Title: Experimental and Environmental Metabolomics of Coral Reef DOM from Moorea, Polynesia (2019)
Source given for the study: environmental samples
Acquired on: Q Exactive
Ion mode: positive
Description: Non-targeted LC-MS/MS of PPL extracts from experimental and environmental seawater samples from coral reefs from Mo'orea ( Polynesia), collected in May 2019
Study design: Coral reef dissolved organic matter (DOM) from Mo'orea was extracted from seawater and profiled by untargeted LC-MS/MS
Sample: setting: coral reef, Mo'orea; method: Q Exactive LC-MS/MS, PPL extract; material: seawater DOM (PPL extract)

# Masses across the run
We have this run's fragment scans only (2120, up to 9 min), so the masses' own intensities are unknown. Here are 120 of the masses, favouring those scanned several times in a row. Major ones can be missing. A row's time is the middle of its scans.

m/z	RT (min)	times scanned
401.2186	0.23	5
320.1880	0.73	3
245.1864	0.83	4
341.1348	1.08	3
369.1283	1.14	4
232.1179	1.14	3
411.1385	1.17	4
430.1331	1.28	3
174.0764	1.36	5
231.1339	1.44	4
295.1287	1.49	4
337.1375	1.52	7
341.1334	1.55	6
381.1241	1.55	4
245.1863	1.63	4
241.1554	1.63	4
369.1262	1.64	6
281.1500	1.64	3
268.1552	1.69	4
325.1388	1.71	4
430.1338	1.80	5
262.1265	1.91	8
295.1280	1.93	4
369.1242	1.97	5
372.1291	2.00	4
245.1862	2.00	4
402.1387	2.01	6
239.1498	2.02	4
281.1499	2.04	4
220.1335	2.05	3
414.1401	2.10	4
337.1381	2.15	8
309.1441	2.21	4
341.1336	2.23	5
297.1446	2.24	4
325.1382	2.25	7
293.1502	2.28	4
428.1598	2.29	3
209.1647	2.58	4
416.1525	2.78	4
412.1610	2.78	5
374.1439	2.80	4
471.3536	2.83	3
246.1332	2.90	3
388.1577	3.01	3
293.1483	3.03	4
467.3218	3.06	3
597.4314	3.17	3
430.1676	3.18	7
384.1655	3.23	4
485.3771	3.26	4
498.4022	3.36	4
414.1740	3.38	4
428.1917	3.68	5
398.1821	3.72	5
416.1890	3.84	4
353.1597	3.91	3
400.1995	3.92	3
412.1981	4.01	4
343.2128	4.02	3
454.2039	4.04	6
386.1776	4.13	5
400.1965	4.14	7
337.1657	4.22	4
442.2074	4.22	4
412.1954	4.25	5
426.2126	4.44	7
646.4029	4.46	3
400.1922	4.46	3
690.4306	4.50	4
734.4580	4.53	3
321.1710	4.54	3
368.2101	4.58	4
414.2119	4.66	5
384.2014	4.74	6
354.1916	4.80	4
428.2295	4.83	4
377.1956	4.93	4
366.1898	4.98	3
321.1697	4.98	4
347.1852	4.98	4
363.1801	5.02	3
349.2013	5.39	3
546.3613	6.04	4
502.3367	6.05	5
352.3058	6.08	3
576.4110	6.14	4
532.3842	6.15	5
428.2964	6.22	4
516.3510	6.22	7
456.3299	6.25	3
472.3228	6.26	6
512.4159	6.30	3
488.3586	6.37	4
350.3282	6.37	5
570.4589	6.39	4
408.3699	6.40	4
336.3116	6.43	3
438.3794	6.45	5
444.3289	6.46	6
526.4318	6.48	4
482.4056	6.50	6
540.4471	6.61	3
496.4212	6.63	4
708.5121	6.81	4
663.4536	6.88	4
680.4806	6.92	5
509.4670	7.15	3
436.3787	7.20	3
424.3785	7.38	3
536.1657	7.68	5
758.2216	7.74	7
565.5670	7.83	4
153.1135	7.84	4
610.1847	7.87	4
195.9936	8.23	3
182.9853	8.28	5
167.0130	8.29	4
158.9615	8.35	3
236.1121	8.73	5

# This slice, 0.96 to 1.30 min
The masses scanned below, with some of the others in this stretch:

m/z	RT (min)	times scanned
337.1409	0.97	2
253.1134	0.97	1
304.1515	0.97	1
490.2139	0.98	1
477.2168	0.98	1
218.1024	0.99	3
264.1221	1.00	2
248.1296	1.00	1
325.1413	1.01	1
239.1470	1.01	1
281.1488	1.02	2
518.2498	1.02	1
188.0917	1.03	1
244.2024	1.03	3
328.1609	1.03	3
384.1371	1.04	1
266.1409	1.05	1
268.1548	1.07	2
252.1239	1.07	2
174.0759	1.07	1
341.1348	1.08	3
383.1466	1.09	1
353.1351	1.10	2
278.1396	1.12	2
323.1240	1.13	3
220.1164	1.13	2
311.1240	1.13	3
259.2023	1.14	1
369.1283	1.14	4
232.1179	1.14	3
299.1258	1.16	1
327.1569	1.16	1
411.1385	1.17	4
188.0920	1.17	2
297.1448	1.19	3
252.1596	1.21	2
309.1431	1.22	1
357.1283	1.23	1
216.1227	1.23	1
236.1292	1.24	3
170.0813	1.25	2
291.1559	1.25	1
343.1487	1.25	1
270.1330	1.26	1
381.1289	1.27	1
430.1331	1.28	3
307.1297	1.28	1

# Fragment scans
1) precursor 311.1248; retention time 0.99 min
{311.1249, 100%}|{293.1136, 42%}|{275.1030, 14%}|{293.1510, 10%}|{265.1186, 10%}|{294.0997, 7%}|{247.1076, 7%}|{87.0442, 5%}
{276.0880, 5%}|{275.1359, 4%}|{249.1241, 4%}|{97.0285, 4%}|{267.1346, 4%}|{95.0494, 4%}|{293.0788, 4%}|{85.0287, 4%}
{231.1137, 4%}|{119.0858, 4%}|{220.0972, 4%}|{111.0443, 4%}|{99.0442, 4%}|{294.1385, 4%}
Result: Ion C14H19N2O6+, likely [M+H]+ of C14H18N2O6; structure open. Estimated probability 0.85.
Peaks: 85.0287 C4H5O2+; 87.0442 C4H7O2+; 95.0494 C6H7O+; 97.0285 C5H5O2+; 99.0442 C5H7O2+; 111.0443 C6H7O2+; 119.0858 C9H11+; 220.0972 C12H14NO3+ (C2H5NO3 lost); 231.1137 C13H15N2O2+ (CH4O4 lost); 247.1076 C13H15N2O3+ (CH2O2 + H2O lost); 249.1241 C13H17N2O3+ (CH2O3 lost); 265.1186 C13H17N2O4+ (CH2O2 lost); 267.1346 C13H19N2O4+ (CO2 lost); 275.1030 C14H15N2O4+ (2 H2O lost); 276.0880 C14H14NO5+ (H2O + NH3 lost); 293.1136 C14H17N2O5+ (H2O lost); 311.1249 C14H19N2O6+ (precursor)

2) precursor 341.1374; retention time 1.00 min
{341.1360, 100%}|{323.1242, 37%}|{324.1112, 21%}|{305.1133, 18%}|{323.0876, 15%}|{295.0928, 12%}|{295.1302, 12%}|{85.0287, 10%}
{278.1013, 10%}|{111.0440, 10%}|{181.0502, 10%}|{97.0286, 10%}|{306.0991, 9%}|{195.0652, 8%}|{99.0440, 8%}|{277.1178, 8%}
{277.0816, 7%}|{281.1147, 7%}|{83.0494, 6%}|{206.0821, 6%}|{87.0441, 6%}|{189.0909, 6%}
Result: Neutral losses: NH3 to 324.1112. Low-mass fragments fit 111.0440 C6H7O2+, 99.0440 C5H7O2+, 97.0286 C5H5O2+, 87.0441 C4H7O2+, 85.0287 C4H5O2+, 83.0494 C5H7O+.

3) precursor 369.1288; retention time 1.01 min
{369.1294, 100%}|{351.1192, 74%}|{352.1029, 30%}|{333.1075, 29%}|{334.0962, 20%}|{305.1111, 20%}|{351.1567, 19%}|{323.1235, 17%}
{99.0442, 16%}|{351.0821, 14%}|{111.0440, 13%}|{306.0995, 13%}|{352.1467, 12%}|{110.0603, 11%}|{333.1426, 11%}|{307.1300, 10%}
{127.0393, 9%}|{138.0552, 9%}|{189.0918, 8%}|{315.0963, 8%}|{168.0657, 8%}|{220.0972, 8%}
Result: Tentative formulas, best first: C16H21N2O8+, score 0.89. If right, neutral C16H20N2O8, [M+H]+. If C16H21N2O8+: peaks explained: 352.1029 C16H18NO8+, 351.1192 C16H19N2O7+, 333.1075 C16H17N2O6+, 323.1235 C15H19N2O6+, 315.0963 C16H15N2O5+, 307.1300 C15H19N2O5+, 220.0972 C12H14NO3+, 189.0918 C12H13O2+, 168.0657 C8H10NO3+, 138.0552 C7H8NO2+, 127.0393 C6H7O3+, 111.0440 C6H7O2+, 110.0603 C6H8NO+, 99.0442 C5H7O2+. Neutral losses: NH3 to 352.1029, H2O to 351.1192, 2 H2O to 333.1075, CH2O2 to 323.1235.

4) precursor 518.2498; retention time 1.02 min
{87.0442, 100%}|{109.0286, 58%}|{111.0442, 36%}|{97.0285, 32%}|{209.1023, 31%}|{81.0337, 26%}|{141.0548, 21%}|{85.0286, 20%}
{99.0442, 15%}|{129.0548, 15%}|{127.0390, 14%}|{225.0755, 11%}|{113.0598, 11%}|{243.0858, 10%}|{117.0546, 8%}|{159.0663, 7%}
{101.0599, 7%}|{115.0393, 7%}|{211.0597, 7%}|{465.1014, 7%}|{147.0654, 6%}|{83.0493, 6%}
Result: Tentative formulas, best first: C26H36N3O8+, score 0.30; C24H41NO9P+, score 0.12. Low-mass fragments fit 147.0654 C6H11O4+, 141.0548 C7H9O3+, 129.0548 C6H9O3+, 127.0390 C6H7O3+, 117.0546 C5H9O3+, 115.0393 C5H7O3+, 113.0598 C6H9O2+, 111.0442 C6H7O2+, 109.0286 C6H5O2+, 101.0599 C5H9O2+, 99.0442 C5H7O2+, 97.0285 C5H5O2+, 87.0442 C4H7O2+, 85.0286 C4H5O2+, 83.0493 C5H7O+, 81.0337 C5H5O+.

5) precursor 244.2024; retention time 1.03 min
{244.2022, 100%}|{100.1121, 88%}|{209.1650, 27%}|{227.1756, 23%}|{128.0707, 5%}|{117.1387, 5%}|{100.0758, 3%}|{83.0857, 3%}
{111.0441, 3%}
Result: [M+H]+ of C12H25N3O2; best candidate, uncertain: N'-(6-aminohexyl)hexanediamide, NCCCCCCNC(=O)CCCCC(N)=O. Estimated probability 0.52.
Ranked candidates for C12H25N3O2 [M+H]+: N'-(6-aminohexyl)hexanediamide, NCCCCCCNC(=O)CCCCC(N)=O: 0.52; none of these: 0.48
Peaks: 100.1121 C6H14N+; 117.1387 C6H17N2+; 128.0707 C6H10NO2+; 209.1650 C12H21N2O+ (H2O + NH3 lost); 227.1756 C12H23N2O2+ (NH3 lost); 244.2022 C12H26N3O2+ (precursor)

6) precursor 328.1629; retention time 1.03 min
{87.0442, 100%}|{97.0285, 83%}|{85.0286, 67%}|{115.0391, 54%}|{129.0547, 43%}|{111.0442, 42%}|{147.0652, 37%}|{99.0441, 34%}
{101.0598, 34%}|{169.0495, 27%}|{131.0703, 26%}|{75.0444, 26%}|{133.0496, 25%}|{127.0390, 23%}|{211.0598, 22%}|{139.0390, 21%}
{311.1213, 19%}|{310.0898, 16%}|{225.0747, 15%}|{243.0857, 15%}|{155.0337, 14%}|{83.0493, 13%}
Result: Low-mass fragments fit 139.0390 C7H7O3+, 131.0703 C6H11O3+, 129.0547 C6H9O3+, 127.0390 C6H7O3+, 115.0391 C5H7O3+, 111.0442 C6H7O2+, 101.0598 C5H9O2+, 99.0441 C5H7O2+, 97.0285 C5H5O2+, 87.0442 C4H7O2+, 85.0286 C4H5O2+, 83.0493 C5H7O+, 75.0444 C3H7O2+.

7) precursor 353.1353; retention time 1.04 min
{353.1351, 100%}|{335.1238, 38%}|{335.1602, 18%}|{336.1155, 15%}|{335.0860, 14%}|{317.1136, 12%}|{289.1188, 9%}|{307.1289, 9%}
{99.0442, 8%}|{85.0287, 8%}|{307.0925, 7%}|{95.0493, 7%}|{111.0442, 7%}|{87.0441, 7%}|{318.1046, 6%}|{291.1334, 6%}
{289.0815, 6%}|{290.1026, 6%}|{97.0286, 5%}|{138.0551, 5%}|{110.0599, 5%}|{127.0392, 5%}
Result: Tentative composition C16H21N2O7+. Estimated probability 0.85.
Peaks: 85.0287 C4H5O2+; 87.0441 C4H7O2+; 95.0493 C6H7O+; 97.0286 C5H5O2+; 99.0442 C5H7O2+; 110.0599 C6H8NO+; 111.0442 C6H7O2+; 127.0392 C6H7O3+; 138.0551 C7H8NO2+; 289.0815 C14H13N2O5+; 289.1188 C15H17N2O4+ (CH2O2 + H2O lost); 290.1026 C15H16NO5+ (CH5NO2 lost); 291.1334 C15H19N2O4+ (CH2O3 lost); 307.0925 C14H15N2O6+ (C2H6O lost); 307.1289 C15H19N2O5+ (CH2O2 lost); 317.1136 C16H17N2O5+ (2 H2O lost); 335.1238 C16H19N2O6+ (H2O lost); 353.1351 C16H21N2O7+ (precursor)

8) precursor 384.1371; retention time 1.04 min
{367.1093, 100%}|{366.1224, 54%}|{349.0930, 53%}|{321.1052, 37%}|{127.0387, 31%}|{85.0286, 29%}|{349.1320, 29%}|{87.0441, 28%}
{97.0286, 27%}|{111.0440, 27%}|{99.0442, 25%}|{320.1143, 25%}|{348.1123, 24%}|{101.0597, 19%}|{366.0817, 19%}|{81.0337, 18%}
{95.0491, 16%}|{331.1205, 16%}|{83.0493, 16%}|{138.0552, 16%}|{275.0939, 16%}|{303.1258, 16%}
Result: Tentative composition C17H20F2N3O5+. Estimated probability 0.66.
Peaks: 83.0493 C5H7O+; 85.0286 C4H5O2+; 87.0441 C4H7O2+; 95.0491 C6H7O+; 97.0286 C5H5O2+; 99.0442 C5H7O2+; 101.0597 C5H9O2+; 111.0440 C6H7O2+; 127.0387 C6H7O3+; 303.1258 C17H18FNO3+•; 321.1052 C16H15F2N2O3+ (CH5NO2 lost); 348.1123 C17H17FN2O5+•; 367.1093 C17H17F2N2O5+ (NH3 lost)

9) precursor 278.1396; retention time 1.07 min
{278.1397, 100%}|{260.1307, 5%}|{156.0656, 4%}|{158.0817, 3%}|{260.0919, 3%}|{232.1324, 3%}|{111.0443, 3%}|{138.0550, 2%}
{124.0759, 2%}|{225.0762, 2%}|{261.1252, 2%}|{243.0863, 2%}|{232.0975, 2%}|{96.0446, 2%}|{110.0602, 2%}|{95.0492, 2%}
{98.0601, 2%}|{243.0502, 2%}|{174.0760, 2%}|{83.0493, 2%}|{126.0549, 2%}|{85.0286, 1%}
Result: Composition C15H20NO4+; not identified further. Estimated probability 1.00.
Peaks: 83.0493 C5H7O+; 85.0286 C4H5O2+; 95.0492 C6H7O+; 96.0446 C5H6NO+; 98.0601 C5H8NO+; 110.0602 C6H8NO+; 111.0443 C6H7O2+; 124.0759 C7H10NO+; 126.0549 C6H8NO2+; 138.0550 C7H8NO2+; 156.0656 C7H10NO3+; 158.0817 C7H12NO3+; 174.0760 C7H12NO4+; 232.0975 C13H14NO3+ (C2H6O lost); 232.1324 C14H18NO2+ (CH2O2 lost); 278.1397 C15H20NO4+ (precursor)

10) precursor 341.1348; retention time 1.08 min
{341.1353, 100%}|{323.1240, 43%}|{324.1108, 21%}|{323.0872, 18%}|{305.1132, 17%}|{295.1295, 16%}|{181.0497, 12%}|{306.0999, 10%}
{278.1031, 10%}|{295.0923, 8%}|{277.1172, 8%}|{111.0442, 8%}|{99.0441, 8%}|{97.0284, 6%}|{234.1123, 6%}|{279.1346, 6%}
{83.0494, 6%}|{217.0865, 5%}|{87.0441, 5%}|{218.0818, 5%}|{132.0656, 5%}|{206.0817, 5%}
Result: Ion C15H21N2O7+, likely [M+H]+ of C15H20N2O7; structure open. Estimated probability 0.83. Class: Carboxylic acids and derivatives.
Peaks: 83.0494 C5H7O+; 87.0441 C4H7O2+; 97.0284 C5H5O2+; 99.0441 C5H7O2+; 111.0442 C6H7O2+; 132.0656 C5H10NO3+; 181.0497 C9H9O4+; 206.0817 C11H12NO3+; 217.0865 C13H13O3+; 218.0818 C12H12NO3+; 234.1123 C13H16NO3+; 277.1172 C14H17N2O4+ (CH2O2 + H2O lost); 278.1031 C14H16NO5+ (CH5NO2 lost); 279.1346 C14H19N2O4+ (CH2O3 lost); 295.0923 C13H15N2O6+ (C2H6O lost); 295.1295 C14H19N2O5+ (CH2O2 lost); 305.1132 C15H17N2O5+ (2 H2O lost); 323.1240 C15H19N2O6+ (H2O lost); 341.1353 C15H21N2O7+ (precursor)

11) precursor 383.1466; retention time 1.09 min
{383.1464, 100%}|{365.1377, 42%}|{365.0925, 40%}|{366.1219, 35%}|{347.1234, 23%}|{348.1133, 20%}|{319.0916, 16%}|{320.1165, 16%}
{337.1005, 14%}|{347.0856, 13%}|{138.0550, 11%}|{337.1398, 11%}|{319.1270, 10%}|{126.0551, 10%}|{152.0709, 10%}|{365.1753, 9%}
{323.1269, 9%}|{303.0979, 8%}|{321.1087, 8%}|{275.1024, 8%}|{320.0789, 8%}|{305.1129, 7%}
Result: Neutral losses: C2H4O2 to 323.1269. Low-mass fragments fit 152.0709 C8H10NO2+, 138.0550 C7H8NO2+, 126.0551 C6H8NO2+.

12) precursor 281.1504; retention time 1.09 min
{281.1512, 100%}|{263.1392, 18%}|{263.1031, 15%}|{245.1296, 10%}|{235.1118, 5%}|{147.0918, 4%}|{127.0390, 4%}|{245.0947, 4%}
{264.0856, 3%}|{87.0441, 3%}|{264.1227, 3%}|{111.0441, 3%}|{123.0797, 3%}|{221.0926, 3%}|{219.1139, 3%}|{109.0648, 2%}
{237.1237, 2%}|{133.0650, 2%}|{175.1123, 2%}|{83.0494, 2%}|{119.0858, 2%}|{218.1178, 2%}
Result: Tentative composition C14H21N2O4+. Estimated probability 0.54.
Peaks: 83.0494 C5H7O+; 87.0441 C4H7O2+; 109.0648 C7H9O+; 111.0441 C6H7O2+; 119.0858 C9H11+; 123.0797 C8H11O+; 127.0390 C6H7O3+; 133.0650 C9H9O+; 147.0918 C9H11N2+; 175.1123 C12H15O+; 218.1178 C13H16NO2+ (CH5NO2 lost); 219.1139 C12H15N2O2+ (C2H6O2 lost); 221.0926 C11H13N2O3+ (C3H8O lost); 237.1237 C12H17N2O3+ (C2H4O lost); 245.1296 C14H17N2O2+ (2 H2O lost); 263.1392 C14H19N2O3+ (H2O lost); 264.1227 C14H18NO4+ (NH3 lost); 281.1512 C14H21N2O4+ (precursor)

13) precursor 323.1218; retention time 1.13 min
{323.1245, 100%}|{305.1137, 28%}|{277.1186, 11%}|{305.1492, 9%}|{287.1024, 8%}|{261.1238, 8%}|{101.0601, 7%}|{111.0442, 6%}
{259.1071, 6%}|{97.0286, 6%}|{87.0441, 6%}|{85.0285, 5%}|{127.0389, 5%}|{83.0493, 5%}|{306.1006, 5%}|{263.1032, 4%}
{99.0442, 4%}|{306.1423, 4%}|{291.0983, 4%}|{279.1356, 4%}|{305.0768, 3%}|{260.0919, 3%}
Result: Appears at about the same time as scan 10, and the two masses fit one molecule, C15H20N2O7, as [M+H]+ there and [M+H-H2O]+ here. Without that clue: Low-mass fragments fit 111.0442 C6H7O2+, 101.0601 C5H9O2+, 99.0442 C5H7O2+, 97.0286 C5H5O2+, 87.0441 C4H7O2+, 85.0285 C4H5O2+, 83.0493 C5H7O+.

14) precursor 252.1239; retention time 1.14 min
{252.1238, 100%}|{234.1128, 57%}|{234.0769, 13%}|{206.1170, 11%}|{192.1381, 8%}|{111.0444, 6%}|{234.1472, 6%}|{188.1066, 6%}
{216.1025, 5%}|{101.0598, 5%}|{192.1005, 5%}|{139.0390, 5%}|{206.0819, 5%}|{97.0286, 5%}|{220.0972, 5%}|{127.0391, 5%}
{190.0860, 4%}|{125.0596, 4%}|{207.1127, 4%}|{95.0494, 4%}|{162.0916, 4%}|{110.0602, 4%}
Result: Ion C13H18NO4+, likely [M+H]+ of C13H17NO4; structure open. Estimated probability 0.84.
Peaks: 95.0494 C6H7O+; 97.0286 C5H5O2+; 101.0598 C5H9O2+; 110.0602 C6H8NO+; 111.0444 C6H7O2+; 125.0596 C7H9O2+; 127.0391 C6H7O3+; 139.0390 C7H7O3+; 162.0916 C10H12NO+ (C3H6O3 lost); 188.1066 C12H14NO+ (CH2O2 + H2O lost); 190.0860 C11H12NO2+ (C2H6O2 lost); 206.0819 C11H12NO3+ (C2H6O lost); 206.1170 C12H16NO2+ (CH2O2 lost); 216.1025 C13H14NO2+ (2 H2O lost); 220.0972 C12H14NO3+ (CH4O lost); 234.1128 C13H16NO3+ (H2O lost); 252.1238 C13H18NO4+ (precursor)

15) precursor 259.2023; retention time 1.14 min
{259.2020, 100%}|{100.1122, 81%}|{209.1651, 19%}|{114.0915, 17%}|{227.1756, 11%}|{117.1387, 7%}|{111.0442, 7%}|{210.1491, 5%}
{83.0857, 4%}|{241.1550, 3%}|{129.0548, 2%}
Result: Tentatively 7-(6-aminohexylamino)-7-oxoheptanoic acid, NCCCCCCNC(=O)CCCCCC(=O)O or a related isomer (C13H26N2O3, [M+H]+). Estimated probability 0.52. Class: Fatty Acyls.
Peaks: 83.0857 C6H11+; 100.1122 C6H14N+; 111.0442 C6H7O2+; 114.0915 C6H12NO+; 117.1387 C6H17N2+; 209.1651 C12H21N2O+; 210.1491 C12H20NO2+; 227.1756 C12H23N2O2+ (CH4O lost); 259.2020 C13H27N2O3+ (precursor)

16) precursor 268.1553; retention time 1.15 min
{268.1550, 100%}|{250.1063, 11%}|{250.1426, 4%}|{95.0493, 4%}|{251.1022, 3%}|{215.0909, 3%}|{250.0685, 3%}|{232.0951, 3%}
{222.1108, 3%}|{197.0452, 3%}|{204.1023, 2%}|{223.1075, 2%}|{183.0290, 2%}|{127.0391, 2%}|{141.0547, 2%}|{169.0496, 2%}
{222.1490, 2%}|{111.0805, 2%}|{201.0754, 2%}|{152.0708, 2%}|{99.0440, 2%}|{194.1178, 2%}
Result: Ion C14H22NO4+, likely [M+H]+ of C14H21NO4; structure open. Estimated probability 0.77.
Peaks: 95.0493 C6H7O+; 99.0440 C5H7O2+; 111.0805 C7H11O+; 127.0391 C6H7O3+; 141.0547 C7H9O3+; 152.0708 C8H10NO2+; 169.0496 C8H9O4+ (C6H13N lost); 194.1178 C11H16NO2+ (C3H6O2 lost); 204.1023 C12H14NO2+; 222.1490 C13H20NO2+ (CH2O2 lost); 268.1550 C14H22NO4+ (precursor)

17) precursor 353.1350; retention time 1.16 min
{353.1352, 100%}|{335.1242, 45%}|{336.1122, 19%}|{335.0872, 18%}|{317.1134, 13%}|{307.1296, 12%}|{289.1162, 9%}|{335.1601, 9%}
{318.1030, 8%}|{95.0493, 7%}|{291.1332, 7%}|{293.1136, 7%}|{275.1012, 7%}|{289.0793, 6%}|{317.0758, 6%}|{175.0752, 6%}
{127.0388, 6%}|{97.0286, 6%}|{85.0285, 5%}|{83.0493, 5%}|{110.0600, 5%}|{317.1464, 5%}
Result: Tentative composition C16H21N2O7+. Estimated probability 0.85.
Peaks: 83.0493 C5H7O+; 85.0285 C4H5O2+; 95.0493 C6H7O+; 97.0286 C5H5O2+; 110.0600 C6H8NO+; 127.0388 C6H7O3+; 175.0752 C11H11O2+; 275.1012 C11H17NO7+•; 289.1162 C12H19NO7+•; 291.1332 C15H19N2O4+ (CH2O3 lost); 293.1136 C14H17N2O5+ (C2H4O2 lost); 307.1296 C15H19N2O5+ (CH2O2 lost); 317.1134 C16H17N2O5+ (2 H2O lost); 335.1242 C16H19N2O6+ (H2O lost); 353.1352 C16H21N2O7+ (precursor)

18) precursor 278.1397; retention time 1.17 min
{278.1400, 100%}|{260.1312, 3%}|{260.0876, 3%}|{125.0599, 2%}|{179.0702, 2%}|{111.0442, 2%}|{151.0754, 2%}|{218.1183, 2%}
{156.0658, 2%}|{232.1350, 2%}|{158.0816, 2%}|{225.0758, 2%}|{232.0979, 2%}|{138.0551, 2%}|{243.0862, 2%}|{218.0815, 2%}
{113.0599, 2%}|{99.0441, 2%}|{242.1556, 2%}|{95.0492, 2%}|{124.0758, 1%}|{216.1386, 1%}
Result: Composition C15H20NO4+; not identified further. A better scan would help confirm this. Estimated probability 0.97.
Peaks: 95.0492 C6H7O+; 99.0441 C5H7O2+; 111.0442 C6H7O2+; 113.0599 C6H9O2+; 124.0758 C7H10NO+; 125.0599 C7H9O2+; 138.0551 C7H8NO2+; 151.0754 C9H11O2+; 156.0658 C7H10NO3+; 158.0816 C7H12NO3+; 179.0702 C10H11O3+ (C5H9NO lost); 216.1386 C14H18NO+ (CH2O3 lost); 218.0815 C12H12NO3+ (C3H8O lost); 218.1183 C13H16NO2+ (C2H4O2 lost); 232.0979 C13H14NO3+ (C2H6O lost); 278.1400 C15H20NO4+ (precursor)

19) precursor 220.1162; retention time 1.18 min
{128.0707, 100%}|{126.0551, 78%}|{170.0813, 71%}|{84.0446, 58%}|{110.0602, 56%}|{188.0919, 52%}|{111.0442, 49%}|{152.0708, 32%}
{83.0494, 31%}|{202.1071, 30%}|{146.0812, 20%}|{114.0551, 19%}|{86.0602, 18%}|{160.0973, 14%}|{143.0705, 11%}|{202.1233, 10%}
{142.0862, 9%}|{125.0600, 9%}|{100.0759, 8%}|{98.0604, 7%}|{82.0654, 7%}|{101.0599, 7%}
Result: Low-mass fragments fit 146.0812 C6H12NO3+, 143.0705 C7H11O3+, 142.0862 C7H12NO2+, 128.0707 C6H10NO2+, 114.0551 C5H8NO2+, 101.0599 C5H9O2+, 100.0759 C5H10NO+, 86.0602 C4H8NO+, 84.0446 C4H6NO+, 83.0494 C5H7O+, 82.0654 C5H8N+. Commonly read as 84.0446 (glutamate or glutamine fragment), though other structures fit.

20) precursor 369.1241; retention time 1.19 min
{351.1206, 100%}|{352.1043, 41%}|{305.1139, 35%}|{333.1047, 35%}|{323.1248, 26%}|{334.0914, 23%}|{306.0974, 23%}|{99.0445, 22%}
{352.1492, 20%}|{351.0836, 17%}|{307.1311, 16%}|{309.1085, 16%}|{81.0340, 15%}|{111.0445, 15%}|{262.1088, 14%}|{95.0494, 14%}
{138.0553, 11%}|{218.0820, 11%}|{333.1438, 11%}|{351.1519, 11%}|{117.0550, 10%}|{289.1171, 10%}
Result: Low-mass fragments fit 138.0553 C7H8NO2+, 117.0550 C5H9O3+, 111.0445 C6H7O2+, 99.0445 C5H7O2+, 95.0494 C6H7O+, 81.0340 C5H5O+.

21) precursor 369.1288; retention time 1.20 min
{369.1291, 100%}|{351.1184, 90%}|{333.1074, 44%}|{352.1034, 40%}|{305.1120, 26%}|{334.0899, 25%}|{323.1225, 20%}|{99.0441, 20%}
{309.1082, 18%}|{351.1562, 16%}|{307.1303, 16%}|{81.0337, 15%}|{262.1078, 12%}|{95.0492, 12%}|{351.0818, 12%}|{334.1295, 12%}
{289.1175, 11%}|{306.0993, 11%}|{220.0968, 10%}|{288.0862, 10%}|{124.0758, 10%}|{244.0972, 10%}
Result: Tentative formulas, best first: C16H21N2O8+, score 0.89. If right, neutral C16H20N2O8, [M+H]+. If C16H21N2O8+: assigned product ions: 352.1034 C16H18NO8+, 351.1184 C16H19N2O7+, 333.1074 C16H17N2O6+, 323.1225 C15H19N2O6+, 309.1082 C14H17N2O6+, 307.1303 C15H19N2O5+, 305.1120 C15H17N2O5+, 289.1175 C15H17N2O4+, 288.0862 C15H14NO5+, 262.1078 C14H16NO4+, 244.0972 C14H14NO3+, 220.0968 C12H14NO3+, 124.0758 C7H10NO+, 99.0441 C5H7O2+, 95.0492 C6H7O+, 81.0337 C5H5O+. Neutral losses: NH3 to 352.1034, H2O to 351.1184, 2 H2O to 333.1074, CH2O2 + H2O to 305.1120.

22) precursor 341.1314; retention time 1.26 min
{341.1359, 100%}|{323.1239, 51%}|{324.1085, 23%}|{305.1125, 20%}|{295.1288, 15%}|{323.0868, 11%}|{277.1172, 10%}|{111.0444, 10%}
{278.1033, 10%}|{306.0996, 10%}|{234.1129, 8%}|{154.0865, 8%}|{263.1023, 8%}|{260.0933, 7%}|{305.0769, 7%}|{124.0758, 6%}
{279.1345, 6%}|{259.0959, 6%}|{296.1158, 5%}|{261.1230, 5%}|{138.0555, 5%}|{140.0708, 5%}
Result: Low-mass fragments fit 154.0865 C8H12NO2+, 140.0708 C7H10NO2+, 138.0555 C7H8NO2+, 124.0758 C7H10NO+, 111.0444 C6H7O2+.

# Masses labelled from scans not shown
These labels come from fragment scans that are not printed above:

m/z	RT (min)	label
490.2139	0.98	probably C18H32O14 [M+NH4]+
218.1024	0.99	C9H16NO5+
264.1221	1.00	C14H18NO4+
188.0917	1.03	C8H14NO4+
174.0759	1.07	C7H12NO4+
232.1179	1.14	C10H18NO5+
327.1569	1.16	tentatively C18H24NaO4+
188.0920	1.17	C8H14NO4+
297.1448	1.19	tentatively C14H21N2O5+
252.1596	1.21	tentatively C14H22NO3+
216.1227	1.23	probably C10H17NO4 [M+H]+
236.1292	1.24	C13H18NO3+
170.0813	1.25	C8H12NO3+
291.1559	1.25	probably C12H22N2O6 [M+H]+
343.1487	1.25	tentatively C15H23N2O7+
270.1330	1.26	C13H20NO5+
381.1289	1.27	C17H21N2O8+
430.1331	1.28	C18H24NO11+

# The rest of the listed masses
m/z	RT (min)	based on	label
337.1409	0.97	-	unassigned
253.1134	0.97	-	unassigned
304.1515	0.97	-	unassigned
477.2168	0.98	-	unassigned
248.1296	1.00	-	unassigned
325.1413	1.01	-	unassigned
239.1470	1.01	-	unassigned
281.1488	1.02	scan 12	tentatively C14H21N2O4+
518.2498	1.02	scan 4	unassigned
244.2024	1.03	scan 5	tentatively N'-(6-aminohexyl)hexanediamide, C12H25N3O2 [M+H]+, usually a lab contaminant
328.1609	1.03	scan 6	unassigned
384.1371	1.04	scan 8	tentatively C17H20F2N3O5+
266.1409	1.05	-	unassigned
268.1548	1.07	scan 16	probably C14H21NO4 [M+H]+
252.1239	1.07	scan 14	probably C13H17NO4 [M+H]+
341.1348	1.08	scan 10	probably C15H20N2O7 [M+H]+
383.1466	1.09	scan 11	unassigned
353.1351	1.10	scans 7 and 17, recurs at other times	tentatively C16H21N2O7+ (perhaps background, or a peak's tail)
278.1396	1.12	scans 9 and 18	C15H20NO4+
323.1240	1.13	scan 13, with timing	probably [M+H-H2O]+ of the molecule that gives 341.1348 (C15H20N2O7)
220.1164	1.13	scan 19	unassigned
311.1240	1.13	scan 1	probably C14H18N2O6 [M+H]+
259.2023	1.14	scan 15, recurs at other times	tentatively 7-(6-aminohexylamino)-7-oxoheptanoic acid or an isomer, C13H26N2O3 [M+H]+, usually a lab contaminant (perhaps background, or a peak's tail)
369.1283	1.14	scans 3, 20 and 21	unassigned
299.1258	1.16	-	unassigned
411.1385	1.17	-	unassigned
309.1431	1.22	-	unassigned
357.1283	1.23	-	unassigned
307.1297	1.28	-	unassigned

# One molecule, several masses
- At 1.08 min, 2 masses probably come from one molecule, C15H20N2O7: 341.1348 [M+H]+ and 323.1240 [M+H-H2O]+.